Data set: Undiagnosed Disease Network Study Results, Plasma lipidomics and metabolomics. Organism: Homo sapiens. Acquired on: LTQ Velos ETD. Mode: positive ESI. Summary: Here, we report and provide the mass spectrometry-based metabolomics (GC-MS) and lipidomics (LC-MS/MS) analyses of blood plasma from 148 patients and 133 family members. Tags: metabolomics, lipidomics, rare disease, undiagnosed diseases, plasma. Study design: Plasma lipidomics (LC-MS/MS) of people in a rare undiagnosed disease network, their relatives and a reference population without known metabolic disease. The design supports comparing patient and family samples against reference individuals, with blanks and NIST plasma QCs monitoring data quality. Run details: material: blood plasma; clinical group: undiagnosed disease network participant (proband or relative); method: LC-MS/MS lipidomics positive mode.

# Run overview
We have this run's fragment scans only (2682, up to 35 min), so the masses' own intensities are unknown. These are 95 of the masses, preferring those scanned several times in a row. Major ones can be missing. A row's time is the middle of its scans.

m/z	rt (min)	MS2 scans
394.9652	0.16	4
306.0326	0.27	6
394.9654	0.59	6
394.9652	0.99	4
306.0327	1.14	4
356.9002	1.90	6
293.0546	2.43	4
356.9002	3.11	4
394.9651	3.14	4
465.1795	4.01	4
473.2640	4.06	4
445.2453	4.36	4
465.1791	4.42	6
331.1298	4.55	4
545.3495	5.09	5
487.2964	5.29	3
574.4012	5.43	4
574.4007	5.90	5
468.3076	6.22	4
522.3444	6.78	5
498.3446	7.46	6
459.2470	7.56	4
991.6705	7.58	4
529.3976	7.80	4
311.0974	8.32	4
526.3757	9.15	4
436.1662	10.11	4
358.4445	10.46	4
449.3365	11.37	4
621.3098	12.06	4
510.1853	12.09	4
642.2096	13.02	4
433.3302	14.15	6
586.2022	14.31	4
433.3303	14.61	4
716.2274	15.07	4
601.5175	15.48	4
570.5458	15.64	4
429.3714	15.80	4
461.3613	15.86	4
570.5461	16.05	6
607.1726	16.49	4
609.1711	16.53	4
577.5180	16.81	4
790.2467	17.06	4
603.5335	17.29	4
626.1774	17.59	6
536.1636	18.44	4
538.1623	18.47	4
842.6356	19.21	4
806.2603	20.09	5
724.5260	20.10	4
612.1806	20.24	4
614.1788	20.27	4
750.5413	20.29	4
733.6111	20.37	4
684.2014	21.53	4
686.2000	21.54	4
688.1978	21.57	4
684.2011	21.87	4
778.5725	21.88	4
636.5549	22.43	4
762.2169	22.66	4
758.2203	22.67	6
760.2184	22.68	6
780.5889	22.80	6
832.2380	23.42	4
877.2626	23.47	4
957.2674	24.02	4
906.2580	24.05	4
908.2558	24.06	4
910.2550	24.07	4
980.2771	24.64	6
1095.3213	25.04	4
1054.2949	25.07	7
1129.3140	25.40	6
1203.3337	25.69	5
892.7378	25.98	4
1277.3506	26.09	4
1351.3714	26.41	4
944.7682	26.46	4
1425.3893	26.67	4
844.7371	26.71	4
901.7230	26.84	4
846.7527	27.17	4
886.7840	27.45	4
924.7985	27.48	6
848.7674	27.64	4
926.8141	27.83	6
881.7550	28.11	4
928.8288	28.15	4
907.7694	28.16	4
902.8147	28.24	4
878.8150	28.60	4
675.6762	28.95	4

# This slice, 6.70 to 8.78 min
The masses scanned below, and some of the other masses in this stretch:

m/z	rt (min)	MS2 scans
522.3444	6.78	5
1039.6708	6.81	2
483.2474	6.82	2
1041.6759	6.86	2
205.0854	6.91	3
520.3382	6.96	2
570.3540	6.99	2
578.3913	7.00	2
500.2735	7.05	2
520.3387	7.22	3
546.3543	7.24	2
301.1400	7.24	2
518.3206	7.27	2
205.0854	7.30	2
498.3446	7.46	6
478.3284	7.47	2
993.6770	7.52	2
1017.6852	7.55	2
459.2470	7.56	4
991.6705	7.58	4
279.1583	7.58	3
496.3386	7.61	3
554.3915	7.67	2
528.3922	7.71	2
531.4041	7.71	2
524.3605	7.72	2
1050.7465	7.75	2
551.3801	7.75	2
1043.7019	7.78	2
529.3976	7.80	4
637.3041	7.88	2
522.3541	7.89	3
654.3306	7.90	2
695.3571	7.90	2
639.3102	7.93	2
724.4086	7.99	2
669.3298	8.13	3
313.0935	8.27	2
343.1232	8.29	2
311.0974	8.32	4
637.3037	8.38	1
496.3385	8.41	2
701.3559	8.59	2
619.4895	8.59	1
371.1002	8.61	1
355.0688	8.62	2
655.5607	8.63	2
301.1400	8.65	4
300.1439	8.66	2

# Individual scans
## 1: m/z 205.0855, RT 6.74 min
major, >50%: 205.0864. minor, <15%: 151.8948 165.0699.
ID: Tentative composition C12H13O3+. This scan alone may not settle the call.

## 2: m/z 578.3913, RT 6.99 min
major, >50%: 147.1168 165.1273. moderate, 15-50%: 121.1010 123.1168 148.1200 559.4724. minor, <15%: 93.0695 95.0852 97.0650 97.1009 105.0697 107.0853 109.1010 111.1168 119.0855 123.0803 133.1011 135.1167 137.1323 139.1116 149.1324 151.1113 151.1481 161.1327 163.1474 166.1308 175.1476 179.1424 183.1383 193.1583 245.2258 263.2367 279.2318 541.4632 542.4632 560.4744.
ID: Fragments with one fitting formula: 165.1273 C11H17O+, 161.1327 C12H17+, 149.1324 C11H17+, 147.1168 C11H15+, 139.1116 C9H15O+, 137.1323 C10H17+, 135.1167 C10H15+, 133.1011 C10H13+, 123.1168 C9H15+, 121.1010 C9H13+, 119.0855 C9H11+, 111.1168 C8H15+, 109.1010 C8H13+, 107.0853 C8H11+, 105.0697 C8H9+, 97.1009 C7H13+, 95.0852 C7H11+.

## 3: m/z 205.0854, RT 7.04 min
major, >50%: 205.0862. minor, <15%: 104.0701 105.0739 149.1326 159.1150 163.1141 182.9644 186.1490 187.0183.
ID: Tentative composition C12H13O3+. This scan alone may not settle the call.

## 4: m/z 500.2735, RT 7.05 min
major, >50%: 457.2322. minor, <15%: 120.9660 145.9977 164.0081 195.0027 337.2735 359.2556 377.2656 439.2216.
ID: Tentatively the lipid LPE 18:2 (C23H44NO7P, [M+Na]+). Confidence 0.53.
Peak assignments: m/z 337.2735 C21H37O3+ | m/z 439.2216 C21H37NaO6P+ (C2H7NO lost) | m/z 457.2322 C21H39NaO7P+ (C2H5N lost)

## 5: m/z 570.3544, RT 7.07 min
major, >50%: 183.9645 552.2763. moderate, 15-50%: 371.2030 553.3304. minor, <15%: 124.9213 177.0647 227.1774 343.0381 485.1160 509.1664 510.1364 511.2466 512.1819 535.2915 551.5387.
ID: Tentative composition C30H53NO7P+. This scan alone may not settle the call.

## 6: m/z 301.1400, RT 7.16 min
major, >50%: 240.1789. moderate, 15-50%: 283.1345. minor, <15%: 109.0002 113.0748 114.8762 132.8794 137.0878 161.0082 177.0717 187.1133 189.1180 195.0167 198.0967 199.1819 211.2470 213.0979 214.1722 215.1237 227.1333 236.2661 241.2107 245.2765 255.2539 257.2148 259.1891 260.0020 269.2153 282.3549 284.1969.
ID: Composition C16H22NaO4+; not identified further. Another ion of the same compound would help confirm this. Some main peaks are unassigned, so the spectrum may be mixed.

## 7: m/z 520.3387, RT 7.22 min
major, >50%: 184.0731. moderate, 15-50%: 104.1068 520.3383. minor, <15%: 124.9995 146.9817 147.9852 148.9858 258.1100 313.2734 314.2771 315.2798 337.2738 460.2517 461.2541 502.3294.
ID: Tentatively the lipid LPC 18:2 (C26H50NO7P, [M+H]+). Confidence 0.53.
Peak assignments: m/z 104.1068 C5H14NO+ | m/z 184.0731 C5H15NO4P+ | m/z 502.3294 C26H49NO6P+ (H2O lost) | m/z 520.3383 C26H51NO7P+ precursor

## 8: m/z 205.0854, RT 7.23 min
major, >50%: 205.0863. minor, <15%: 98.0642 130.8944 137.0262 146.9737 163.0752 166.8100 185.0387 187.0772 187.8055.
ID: Tentative composition C12H13O3+.

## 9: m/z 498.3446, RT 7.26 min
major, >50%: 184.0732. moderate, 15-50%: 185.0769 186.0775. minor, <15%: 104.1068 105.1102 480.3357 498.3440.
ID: Tentative composition C24H51NO7P+. Confidence 0.87. Likely class: Glycerophospholipids. What was isolated is the M+2 isotope of that ion.

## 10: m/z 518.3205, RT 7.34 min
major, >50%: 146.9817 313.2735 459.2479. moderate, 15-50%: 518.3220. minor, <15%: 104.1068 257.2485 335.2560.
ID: Tentatively the lipid LPC 16:0 (C24H50NO7P, [M+Na]+). Confidence 0.64.
Peak assignments: m/z 104.1068 C5H14NO+ | m/z 146.9817 C2H5NaO4P+ | m/z 313.2735 C19H37O3+ | m/z 459.2479 C21H41NaO7P+ (C3H9N lost) | m/z 518.3220 C24H50NNaO7P+ precursor

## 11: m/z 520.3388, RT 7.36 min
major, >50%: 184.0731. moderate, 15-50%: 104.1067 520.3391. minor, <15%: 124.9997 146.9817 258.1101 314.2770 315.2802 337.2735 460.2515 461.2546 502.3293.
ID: Likely formula C26H50NO7P ([M+H]+, ion C26H51NO7P+). Confidence 0.97. Likely class: Glycerophospholipids.
Peak assignments: m/z 104.1067 C5H14NO+ | m/z 184.0731 C5H15NO4P+ | m/z 502.3293 C26H49NO6P+ (H2O lost) | m/z 520.3391 C26H51NO7P+ precursor

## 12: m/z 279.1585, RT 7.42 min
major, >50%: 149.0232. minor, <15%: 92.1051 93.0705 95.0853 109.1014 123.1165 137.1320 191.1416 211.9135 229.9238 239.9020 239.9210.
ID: Likely formula C16H22O4 ([M+H]+, ion C16H23O4+). Confidence 0.92. Likely class: Benzene and substituted derivatives.
Peak assignments: m/z 149.0232 C8H5O3+

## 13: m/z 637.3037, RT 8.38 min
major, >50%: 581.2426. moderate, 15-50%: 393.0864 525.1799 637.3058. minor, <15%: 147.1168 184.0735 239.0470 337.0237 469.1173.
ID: Candidate ion formulas, none certain: C29H49O15+, score 0.45. Precursor loses C4H8 to 581.2426.

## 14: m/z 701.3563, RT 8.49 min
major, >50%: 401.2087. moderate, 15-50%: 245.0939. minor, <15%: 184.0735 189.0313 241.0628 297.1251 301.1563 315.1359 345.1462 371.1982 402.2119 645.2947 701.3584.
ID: Tentative composition C35H59O10P2+. Confidence 0.75.
Peak assignments: m/z 189.0313 C7H10O4P+ | m/z 241.0628 C11H14O4P+ | m/z 245.0939 C11H18O4P+ | m/z 401.2087 C20H34O6P+ | m/z 701.3584 C35H59O10P2+ precursor

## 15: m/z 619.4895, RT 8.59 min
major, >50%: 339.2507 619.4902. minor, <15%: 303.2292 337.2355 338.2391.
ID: Tentative composition C36H68NaO6+. Confidence 0.84.
Peak assignments: m/z 337.2355 C18H34NaO4+ | m/z 339.2507 C18H36NaO4+ | m/z 619.4902 C36H68NaO6+ precursor

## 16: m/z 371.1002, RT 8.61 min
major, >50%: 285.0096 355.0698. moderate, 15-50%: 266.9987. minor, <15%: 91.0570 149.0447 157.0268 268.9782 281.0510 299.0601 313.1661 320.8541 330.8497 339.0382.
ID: Reads as siloxane background ion. This scan alone may not settle the call. Confidence 0.93.

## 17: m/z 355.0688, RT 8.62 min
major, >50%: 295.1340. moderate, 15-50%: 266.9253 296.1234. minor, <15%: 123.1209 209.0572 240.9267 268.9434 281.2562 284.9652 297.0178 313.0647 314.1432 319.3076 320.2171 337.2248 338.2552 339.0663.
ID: Reads as siloxane background ion. This scan alone may not settle the call. Confidence 0.93.

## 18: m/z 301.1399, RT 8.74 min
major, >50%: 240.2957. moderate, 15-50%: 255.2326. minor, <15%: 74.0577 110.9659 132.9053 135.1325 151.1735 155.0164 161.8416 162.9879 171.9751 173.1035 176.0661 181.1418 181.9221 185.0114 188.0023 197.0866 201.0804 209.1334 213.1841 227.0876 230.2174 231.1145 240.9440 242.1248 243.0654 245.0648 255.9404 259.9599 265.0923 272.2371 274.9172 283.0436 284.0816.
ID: Tentative composition C16H22NaO4+. This scan alone may not settle the call. Some main peaks are unassigned, so the spectrum may be mixed.

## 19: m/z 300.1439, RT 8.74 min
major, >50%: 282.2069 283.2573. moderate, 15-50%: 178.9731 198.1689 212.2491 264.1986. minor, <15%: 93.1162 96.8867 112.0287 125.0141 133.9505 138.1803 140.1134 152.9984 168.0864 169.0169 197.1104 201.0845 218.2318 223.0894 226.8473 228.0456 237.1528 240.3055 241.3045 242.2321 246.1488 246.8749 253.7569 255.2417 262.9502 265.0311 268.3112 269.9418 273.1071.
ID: Tentative composition C15H18N5O2+. This scan alone may not settle the call. Some main peaks are unassigned, so the spectrum may be mixed.

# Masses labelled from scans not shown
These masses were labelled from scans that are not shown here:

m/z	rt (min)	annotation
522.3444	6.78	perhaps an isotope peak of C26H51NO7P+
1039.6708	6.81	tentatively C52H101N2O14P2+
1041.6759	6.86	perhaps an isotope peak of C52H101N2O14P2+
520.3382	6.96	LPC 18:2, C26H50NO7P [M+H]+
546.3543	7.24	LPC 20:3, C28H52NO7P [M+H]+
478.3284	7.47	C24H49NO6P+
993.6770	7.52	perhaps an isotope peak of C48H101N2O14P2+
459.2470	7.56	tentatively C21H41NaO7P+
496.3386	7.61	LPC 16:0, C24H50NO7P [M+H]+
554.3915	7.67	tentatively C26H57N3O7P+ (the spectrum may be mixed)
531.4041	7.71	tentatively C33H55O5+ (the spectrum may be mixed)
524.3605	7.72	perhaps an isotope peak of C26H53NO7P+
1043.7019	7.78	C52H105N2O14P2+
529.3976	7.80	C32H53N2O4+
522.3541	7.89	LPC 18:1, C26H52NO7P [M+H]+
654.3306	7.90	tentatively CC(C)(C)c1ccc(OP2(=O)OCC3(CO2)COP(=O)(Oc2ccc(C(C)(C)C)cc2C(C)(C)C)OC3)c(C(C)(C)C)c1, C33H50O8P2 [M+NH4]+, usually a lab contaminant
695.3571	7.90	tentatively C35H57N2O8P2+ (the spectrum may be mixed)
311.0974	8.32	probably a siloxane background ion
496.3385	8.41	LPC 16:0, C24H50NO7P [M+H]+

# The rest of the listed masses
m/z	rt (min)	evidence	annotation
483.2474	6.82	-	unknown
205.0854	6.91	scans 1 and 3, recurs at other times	tentatively C12H13O3+ (perhaps background, or a peak's tail)
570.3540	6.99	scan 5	tentatively C30H53NO7P+
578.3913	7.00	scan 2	unknown
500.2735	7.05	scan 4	tentatively LPE 18:2, C23H44NO7P [M+Na]+
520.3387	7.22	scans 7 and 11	tentatively LPC 18:2, C26H50NO7P [M+H]+
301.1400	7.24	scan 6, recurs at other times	probably C16H22NaO4+ (the spectrum may be mixed) (perhaps background, or a peak's tail)
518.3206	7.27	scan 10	tentatively LPC 16:0, C24H50NO7P [M+Na]+
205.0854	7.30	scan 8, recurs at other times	tentatively C12H13O3+ (perhaps background, or a peak's tail)
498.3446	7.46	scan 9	perhaps an isotope peak of C24H51NO7P+
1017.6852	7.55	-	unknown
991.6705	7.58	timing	probably [2M+H]+ of the molecule that gives 496.3386 (LPC 16:0)
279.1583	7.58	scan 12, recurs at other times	probably C16H22O4 [M+H]+ (perhaps background, or a peak's tail)
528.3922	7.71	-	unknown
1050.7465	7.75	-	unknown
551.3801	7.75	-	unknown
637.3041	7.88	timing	probably [M+H]+ of the molecule that gives 654.3306 (C33H50O8P2), usually a lab contaminant
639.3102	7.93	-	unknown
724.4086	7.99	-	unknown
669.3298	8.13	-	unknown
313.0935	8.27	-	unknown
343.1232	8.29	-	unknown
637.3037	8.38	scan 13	unknown
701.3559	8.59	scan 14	tentatively C35H59O10P2+
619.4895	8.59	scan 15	tentatively C36H68NaO6+
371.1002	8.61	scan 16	probably a siloxane background ion
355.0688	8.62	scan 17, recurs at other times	probably a siloxane background ion (perhaps background, or a peak's tail)
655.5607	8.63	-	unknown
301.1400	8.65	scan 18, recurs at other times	tentatively C16H22NaO4+ (the spectrum may be mixed) (perhaps background, or a peak's tail)
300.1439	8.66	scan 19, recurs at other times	tentatively C15H18N5O2+ (the spectrum may be mixed) (perhaps background, or a peak's tail)

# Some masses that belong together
- At 7.61 min, 2 masses probably come from one molecule, LPC 16:0 (C24H50NO7P): 496.3386 [M+H]+ and 991.6705 [2M+H]+.
- At 7.90 min, 2 masses probably come from one molecule, tentatively CC(C)(C)c1ccc(OP2(=O)OCC3(CO2)COP(=O)(Oc2ccc(C(C)(C)C)cc2C(C)(C)C)OC3)c(C(C)(C)C)c1 (C33H50O8P2), usually a lab contaminant: 654.3306 [M+NH4]+ and 637.3041 [M+H]+.